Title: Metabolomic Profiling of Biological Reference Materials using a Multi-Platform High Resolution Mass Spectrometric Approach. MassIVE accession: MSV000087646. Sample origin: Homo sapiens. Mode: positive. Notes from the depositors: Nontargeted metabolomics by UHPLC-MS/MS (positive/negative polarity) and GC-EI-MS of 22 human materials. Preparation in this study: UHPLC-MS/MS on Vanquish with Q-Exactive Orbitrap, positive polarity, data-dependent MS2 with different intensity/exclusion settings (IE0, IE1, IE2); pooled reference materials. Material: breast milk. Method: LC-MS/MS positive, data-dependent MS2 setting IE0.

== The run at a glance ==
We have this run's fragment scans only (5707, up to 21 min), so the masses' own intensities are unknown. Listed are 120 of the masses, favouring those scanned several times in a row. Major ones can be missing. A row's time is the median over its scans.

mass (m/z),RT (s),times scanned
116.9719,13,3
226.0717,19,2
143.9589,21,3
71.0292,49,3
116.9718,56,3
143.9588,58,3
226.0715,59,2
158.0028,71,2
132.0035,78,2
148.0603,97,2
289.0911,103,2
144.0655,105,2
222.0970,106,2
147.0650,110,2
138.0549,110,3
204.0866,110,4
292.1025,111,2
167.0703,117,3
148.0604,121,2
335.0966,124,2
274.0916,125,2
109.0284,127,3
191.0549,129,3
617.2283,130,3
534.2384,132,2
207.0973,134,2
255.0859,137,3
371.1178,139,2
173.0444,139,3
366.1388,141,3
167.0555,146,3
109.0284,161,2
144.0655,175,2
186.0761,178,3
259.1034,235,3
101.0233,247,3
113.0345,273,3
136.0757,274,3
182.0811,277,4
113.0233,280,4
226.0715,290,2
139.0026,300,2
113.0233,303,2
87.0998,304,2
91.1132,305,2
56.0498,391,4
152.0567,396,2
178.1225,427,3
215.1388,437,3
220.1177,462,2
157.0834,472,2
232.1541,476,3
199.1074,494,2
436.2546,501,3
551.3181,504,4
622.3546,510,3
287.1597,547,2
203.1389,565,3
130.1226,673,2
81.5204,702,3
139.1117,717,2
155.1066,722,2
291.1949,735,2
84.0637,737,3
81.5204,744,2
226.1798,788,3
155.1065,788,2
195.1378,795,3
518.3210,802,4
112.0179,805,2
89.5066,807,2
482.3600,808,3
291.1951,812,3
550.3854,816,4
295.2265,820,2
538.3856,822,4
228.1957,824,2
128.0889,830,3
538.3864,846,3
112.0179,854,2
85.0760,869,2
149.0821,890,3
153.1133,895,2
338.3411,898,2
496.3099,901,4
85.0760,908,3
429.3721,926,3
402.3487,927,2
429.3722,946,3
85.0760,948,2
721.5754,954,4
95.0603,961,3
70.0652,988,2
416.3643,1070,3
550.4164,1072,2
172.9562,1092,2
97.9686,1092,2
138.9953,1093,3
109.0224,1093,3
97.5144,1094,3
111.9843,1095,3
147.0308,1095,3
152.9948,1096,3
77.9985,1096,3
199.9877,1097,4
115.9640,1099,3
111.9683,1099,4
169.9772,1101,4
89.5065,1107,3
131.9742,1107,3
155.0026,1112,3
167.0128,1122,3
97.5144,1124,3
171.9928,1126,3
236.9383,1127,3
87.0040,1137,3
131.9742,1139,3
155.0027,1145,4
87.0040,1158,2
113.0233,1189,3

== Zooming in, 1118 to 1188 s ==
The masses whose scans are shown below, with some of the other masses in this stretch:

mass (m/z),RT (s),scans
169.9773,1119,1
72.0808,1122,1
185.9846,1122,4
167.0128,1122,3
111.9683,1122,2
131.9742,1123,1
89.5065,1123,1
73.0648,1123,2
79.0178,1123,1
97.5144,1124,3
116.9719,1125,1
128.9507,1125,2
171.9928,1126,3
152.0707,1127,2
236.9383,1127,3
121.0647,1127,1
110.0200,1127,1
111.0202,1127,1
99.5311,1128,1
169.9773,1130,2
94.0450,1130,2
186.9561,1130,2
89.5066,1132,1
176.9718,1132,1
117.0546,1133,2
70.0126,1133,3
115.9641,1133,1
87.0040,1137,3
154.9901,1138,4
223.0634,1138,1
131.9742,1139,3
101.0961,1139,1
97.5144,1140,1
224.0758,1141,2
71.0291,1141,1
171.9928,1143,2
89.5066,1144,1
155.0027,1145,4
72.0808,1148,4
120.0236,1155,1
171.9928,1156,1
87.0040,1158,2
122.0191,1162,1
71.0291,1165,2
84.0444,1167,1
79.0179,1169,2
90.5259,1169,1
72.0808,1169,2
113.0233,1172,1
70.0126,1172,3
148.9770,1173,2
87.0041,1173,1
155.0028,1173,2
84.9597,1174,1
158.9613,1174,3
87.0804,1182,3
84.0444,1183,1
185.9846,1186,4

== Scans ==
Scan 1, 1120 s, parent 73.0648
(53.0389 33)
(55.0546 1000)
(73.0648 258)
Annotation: Mass differences fit H2O to 55.0546. C4H9O+; most likely C4H8O as [M+H]+. No structure assigned. Estimated probability 0.88.
Ranked candidates for C4H8O [M+H]+:
Butanal, CCCC=O: 0.18
2-methylpropanal, CC(C)C=O: 0.09
Butanone, CCC(C)=O: 0.07
Cyclobutanol, OC1CCC1: 0.05
Tetrahydrofuran, C1CCOC1: 0.03
something else: 0.58

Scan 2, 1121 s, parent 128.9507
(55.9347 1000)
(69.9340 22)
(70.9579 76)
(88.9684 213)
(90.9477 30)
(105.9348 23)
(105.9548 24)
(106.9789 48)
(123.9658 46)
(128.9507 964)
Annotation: Likely inorganic or metal-containing ion. Estimated probability 0.80.

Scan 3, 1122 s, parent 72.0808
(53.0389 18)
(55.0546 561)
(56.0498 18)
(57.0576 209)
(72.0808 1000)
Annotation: Mass differences fit NH3 to 55.0546. C4H10N+; most likely C4H9N as [M+H]+. No structure assigned. Estimated probability 0.92.
Ranked candidates:
Pyrrolidine, C1CCNC1 as [M+H]+: 0.25
1-amino-2-methylpropan-2-ol, CC(C)(O)CN as [M+H-H2O]+: 0.05
something else: 0.70

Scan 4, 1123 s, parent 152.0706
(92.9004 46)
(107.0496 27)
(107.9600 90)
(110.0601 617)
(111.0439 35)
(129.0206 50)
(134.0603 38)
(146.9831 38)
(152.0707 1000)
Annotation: Mass differences fit C2H2O to 110.0601. Assigned product ions: 134.0603 C8H8NO+, 111.0439 C6H7O2+, 110.0601 C6H8NO+, 107.0496 C7H7O+. [M+H]+ of C8H9NO2; probably Acetaminophen, CC(=O)Nc1ccc(O)cc1 or a near isomer. Estimated probability 0.71.
Ranked candidates for C8H9NO2 [M+H]+:
Acetaminophen, CC(=O)Nc1ccc(O)cc1: 0.44
something else: 0.56

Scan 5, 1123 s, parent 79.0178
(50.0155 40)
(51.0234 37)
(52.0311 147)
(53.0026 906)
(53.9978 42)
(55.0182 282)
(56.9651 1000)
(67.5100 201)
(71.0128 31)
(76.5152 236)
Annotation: Composition C5H3O+; not identified further. Possibly formed in the source.

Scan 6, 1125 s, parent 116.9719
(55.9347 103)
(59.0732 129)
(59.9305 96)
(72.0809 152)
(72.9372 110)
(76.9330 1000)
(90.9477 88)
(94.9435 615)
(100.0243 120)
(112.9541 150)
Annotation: Likely inorganic or metal-containing ion. Estimated probability 0.80.

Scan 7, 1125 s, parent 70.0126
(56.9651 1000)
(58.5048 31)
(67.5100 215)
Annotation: Likely inorganic or metal-containing ion. A better scan would help confirm this. Estimated probability 0.78.

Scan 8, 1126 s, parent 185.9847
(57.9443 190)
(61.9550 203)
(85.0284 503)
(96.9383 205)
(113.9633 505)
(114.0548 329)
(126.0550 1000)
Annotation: No annotation.

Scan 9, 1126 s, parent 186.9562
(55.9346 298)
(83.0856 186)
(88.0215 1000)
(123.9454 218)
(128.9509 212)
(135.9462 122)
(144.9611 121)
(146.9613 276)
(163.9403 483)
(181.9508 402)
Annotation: Likely inorganic or metal-containing ion. Estimated probability 0.80.

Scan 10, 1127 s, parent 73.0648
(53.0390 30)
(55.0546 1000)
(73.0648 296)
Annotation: Mass differences fit H2O to 55.0546. C4H9O+; most likely C4H8O as [M+H]+. No structure assigned. Estimated probability 0.88.
Ranked candidates for C4H8O [M+H]+:
Butanal, CCCC=O: 0.18
2-methylpropanal, CC(C)C=O: 0.09
Butanone, CCC(C)=O: 0.07
Cyclobutanol, OC1CCC1: 0.05
Tetrahydrofuran, C1CCOC1: 0.03
something else: 0.58

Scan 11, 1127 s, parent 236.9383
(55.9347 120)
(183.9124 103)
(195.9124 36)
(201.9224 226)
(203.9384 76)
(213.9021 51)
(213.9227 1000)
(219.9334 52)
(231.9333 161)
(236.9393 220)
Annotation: Likely inorganic or metal-containing ion. Estimated probability 0.80.

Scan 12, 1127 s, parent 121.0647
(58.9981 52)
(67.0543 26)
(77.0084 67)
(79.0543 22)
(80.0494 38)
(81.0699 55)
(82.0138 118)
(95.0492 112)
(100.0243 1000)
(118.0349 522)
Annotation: Best ion formula, uncertain: C8H9O+. Much of the strong signal is not assigned to this ion.

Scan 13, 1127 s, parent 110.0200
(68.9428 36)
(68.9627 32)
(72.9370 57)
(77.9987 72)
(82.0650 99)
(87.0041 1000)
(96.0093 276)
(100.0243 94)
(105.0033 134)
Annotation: Likely inorganic or metal-containing ion. Estimated probability 0.92.

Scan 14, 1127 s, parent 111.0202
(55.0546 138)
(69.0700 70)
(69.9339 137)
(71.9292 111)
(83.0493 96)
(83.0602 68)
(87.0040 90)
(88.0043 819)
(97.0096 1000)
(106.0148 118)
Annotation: Unknown.

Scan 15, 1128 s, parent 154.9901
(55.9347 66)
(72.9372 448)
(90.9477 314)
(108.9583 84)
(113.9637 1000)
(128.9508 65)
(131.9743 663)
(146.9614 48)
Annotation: Likely inorganic or metal-containing ion. Estimated probability 0.80.

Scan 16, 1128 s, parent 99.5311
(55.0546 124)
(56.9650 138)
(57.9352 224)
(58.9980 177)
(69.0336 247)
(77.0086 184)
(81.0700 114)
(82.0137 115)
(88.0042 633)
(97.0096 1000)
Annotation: No annotation.

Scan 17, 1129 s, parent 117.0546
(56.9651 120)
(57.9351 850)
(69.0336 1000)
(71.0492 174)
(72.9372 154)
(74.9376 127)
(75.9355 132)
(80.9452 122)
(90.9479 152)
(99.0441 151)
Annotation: Mass differences fit H2O to 99.0441, CH2O2 to 71.0492. Fragment formulas: 99.0441 C5H7O2+, 71.0492 C4H7O+, 69.0336 C4H5O+. C5H9O3+; most likely C5H8O3 as [M+H]+. No structure assigned.

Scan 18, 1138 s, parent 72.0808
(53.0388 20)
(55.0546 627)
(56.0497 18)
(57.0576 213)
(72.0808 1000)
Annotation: Mass differences fit NH3 to 55.0546. C4H10N+; most likely C4H9N as [M+H]+. No structure assigned. Estimated probability 0.92.
Ranked candidates:
Pyrrolidine, C1CCNC1 as [M+H]+: 0.25
1-amino-2-methylpropan-2-ol, CC(C)(O)CN as [M+H-H2O]+: 0.05
something else: 0.70

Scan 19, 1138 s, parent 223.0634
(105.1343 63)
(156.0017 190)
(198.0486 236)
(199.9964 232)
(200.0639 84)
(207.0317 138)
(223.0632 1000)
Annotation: Likely siloxane background ion. A better scan would help confirm this. Estimated probability 0.93.

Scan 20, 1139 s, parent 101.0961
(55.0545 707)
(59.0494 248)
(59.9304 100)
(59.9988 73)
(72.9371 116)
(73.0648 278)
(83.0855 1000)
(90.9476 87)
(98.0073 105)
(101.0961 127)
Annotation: Mass differences fit H2O to 83.0855, C2H4 to 73.0648, C3H6 to 59.0494, C2H6O to 55.0545. C6H13O+; most likely C6H12O as [M+H]+. No structure assigned. Estimated probability 0.77.

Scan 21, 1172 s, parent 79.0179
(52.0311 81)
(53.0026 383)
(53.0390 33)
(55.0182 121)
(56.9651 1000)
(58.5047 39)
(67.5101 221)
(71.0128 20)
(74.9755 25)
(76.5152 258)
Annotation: Composition C5H3O+; not identified further. Possibly formed in the source. Much of the strong signal is not assigned to this ion.

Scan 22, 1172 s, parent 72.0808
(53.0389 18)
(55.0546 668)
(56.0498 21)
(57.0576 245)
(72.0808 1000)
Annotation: Mass differences fit NH3 to 55.0546. C4H10N+; most likely C4H9N as [M+H]+. No structure assigned. Estimated probability 0.92.
Ranked candidates:
Pyrrolidine, C1CCNC1 as [M+H]+: 0.12
1-amino-2-methylpropan-2-ol, CC(C)(O)CN as [M+H-H2O]+: 0.05
something else: 0.83

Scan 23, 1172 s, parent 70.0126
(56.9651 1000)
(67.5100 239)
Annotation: Likely inorganic or metal-containing ion. A better scan would help confirm this. Estimated probability 0.78.

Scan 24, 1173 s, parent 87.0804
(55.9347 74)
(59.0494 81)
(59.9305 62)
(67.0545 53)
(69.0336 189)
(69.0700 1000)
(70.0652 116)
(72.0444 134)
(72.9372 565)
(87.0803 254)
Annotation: Mass differences fit H2O to 69.0700. Fragments with one fitting formula: 69.0700 C5H9+, 59.0494 C3H7O+.

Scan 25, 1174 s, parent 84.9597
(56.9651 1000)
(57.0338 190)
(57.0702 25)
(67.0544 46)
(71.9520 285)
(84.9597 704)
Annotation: Likely inorganic or metal-containing ion. Estimated probability 0.80.

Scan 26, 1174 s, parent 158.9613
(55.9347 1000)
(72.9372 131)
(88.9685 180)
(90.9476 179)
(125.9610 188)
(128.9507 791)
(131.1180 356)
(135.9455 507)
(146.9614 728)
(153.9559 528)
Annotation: Likely salt cluster ion. Estimated probability 0.80.

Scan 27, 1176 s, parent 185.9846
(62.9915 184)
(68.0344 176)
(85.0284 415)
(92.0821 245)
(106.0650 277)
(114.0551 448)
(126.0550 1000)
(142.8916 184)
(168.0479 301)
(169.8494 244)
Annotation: Not annotated.

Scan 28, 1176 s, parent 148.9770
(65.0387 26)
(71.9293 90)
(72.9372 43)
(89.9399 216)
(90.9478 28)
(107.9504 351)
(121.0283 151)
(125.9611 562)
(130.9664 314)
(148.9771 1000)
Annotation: Likely inorganic or metal-containing ion. Estimated probability 0.80.

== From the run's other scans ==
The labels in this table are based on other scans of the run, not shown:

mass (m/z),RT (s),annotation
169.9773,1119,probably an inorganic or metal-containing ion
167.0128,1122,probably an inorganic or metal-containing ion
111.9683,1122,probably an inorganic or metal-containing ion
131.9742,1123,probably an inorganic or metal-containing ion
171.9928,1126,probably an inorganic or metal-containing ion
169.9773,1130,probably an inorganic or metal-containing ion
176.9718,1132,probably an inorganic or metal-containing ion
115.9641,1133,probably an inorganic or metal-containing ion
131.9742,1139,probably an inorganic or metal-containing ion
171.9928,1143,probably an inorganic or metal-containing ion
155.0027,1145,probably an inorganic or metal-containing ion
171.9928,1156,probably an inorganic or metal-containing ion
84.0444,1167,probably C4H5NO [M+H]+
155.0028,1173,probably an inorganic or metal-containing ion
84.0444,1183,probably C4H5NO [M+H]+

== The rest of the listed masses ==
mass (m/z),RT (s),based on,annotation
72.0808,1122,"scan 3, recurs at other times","probably C4H9N [M+H]+ (perhaps background, or a peak's tail)"
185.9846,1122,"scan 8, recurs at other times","unknown (perhaps background, or a peak's tail)"
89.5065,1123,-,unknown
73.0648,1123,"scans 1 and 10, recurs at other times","probably C4H8O [M+H]+ (perhaps background, or a peak's tail)"
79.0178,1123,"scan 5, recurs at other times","probably C5H3O+ (perhaps background, or a peak's tail)"
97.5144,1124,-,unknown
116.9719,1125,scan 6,probably an inorganic or metal-containing ion
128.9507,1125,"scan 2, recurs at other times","probably an inorganic or metal-containing ion (perhaps background, or a peak's tail)"
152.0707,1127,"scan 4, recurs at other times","likely Acetaminophen or an isomer, C8H9NO2 [M+H]+ (perhaps background, or a peak's tail)"
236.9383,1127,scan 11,probably an inorganic or metal-containing ion
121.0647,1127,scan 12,tentatively C8H9O+ (the spectrum may be mixed)
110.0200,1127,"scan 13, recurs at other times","probably an inorganic or metal-containing ion (perhaps background, or a peak's tail)"
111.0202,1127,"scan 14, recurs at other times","unknown (perhaps background, or a peak's tail)"
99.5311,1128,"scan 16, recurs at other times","unknown (perhaps background, or a peak's tail)"
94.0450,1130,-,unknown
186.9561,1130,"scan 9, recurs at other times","probably an inorganic or metal-containing ion (perhaps background, or a peak's tail)"
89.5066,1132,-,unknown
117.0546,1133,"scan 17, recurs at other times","probably C5H8O3 [M+H]+ (perhaps background, or a peak's tail)"
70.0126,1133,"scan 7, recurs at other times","probably an inorganic or metal-containing ion (perhaps background, or a peak's tail)"
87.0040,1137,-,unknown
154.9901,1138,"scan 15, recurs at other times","probably an inorganic or metal-containing ion (perhaps background, or a peak's tail)"
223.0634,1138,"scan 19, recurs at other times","probably a siloxane background ion (perhaps background, or a peak's tail)"
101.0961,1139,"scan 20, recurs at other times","probably C6H12O [M+H]+ (perhaps background, or a peak's tail)"
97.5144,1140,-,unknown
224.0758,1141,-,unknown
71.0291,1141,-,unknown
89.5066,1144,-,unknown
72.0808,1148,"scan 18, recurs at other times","probably C4H9N [M+H]+ (perhaps background, or a peak's tail)"
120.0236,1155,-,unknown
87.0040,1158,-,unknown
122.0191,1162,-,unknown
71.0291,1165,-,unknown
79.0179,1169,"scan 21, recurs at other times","probably C5H3O+ (the spectrum may be mixed) (perhaps background, or a peak's tail)"
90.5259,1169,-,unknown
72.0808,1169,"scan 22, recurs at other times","probably C4H9N [M+H]+ (perhaps background, or a peak's tail)"
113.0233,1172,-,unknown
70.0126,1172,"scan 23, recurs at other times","probably an inorganic or metal-containing ion (perhaps background, or a peak's tail)"
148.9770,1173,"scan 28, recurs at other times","probably an inorganic or metal-containing ion (perhaps background, or a peak's tail)"
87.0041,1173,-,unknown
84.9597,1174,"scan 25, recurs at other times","probably an inorganic or metal-containing ion (perhaps background, or a peak's tail)"
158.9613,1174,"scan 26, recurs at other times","probably a salt cluster ion (perhaps background, or a peak's tail)"
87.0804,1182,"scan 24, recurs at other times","unknown (perhaps background, or a peak's tail)"
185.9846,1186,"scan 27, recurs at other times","unknown (perhaps background, or a peak's tail)"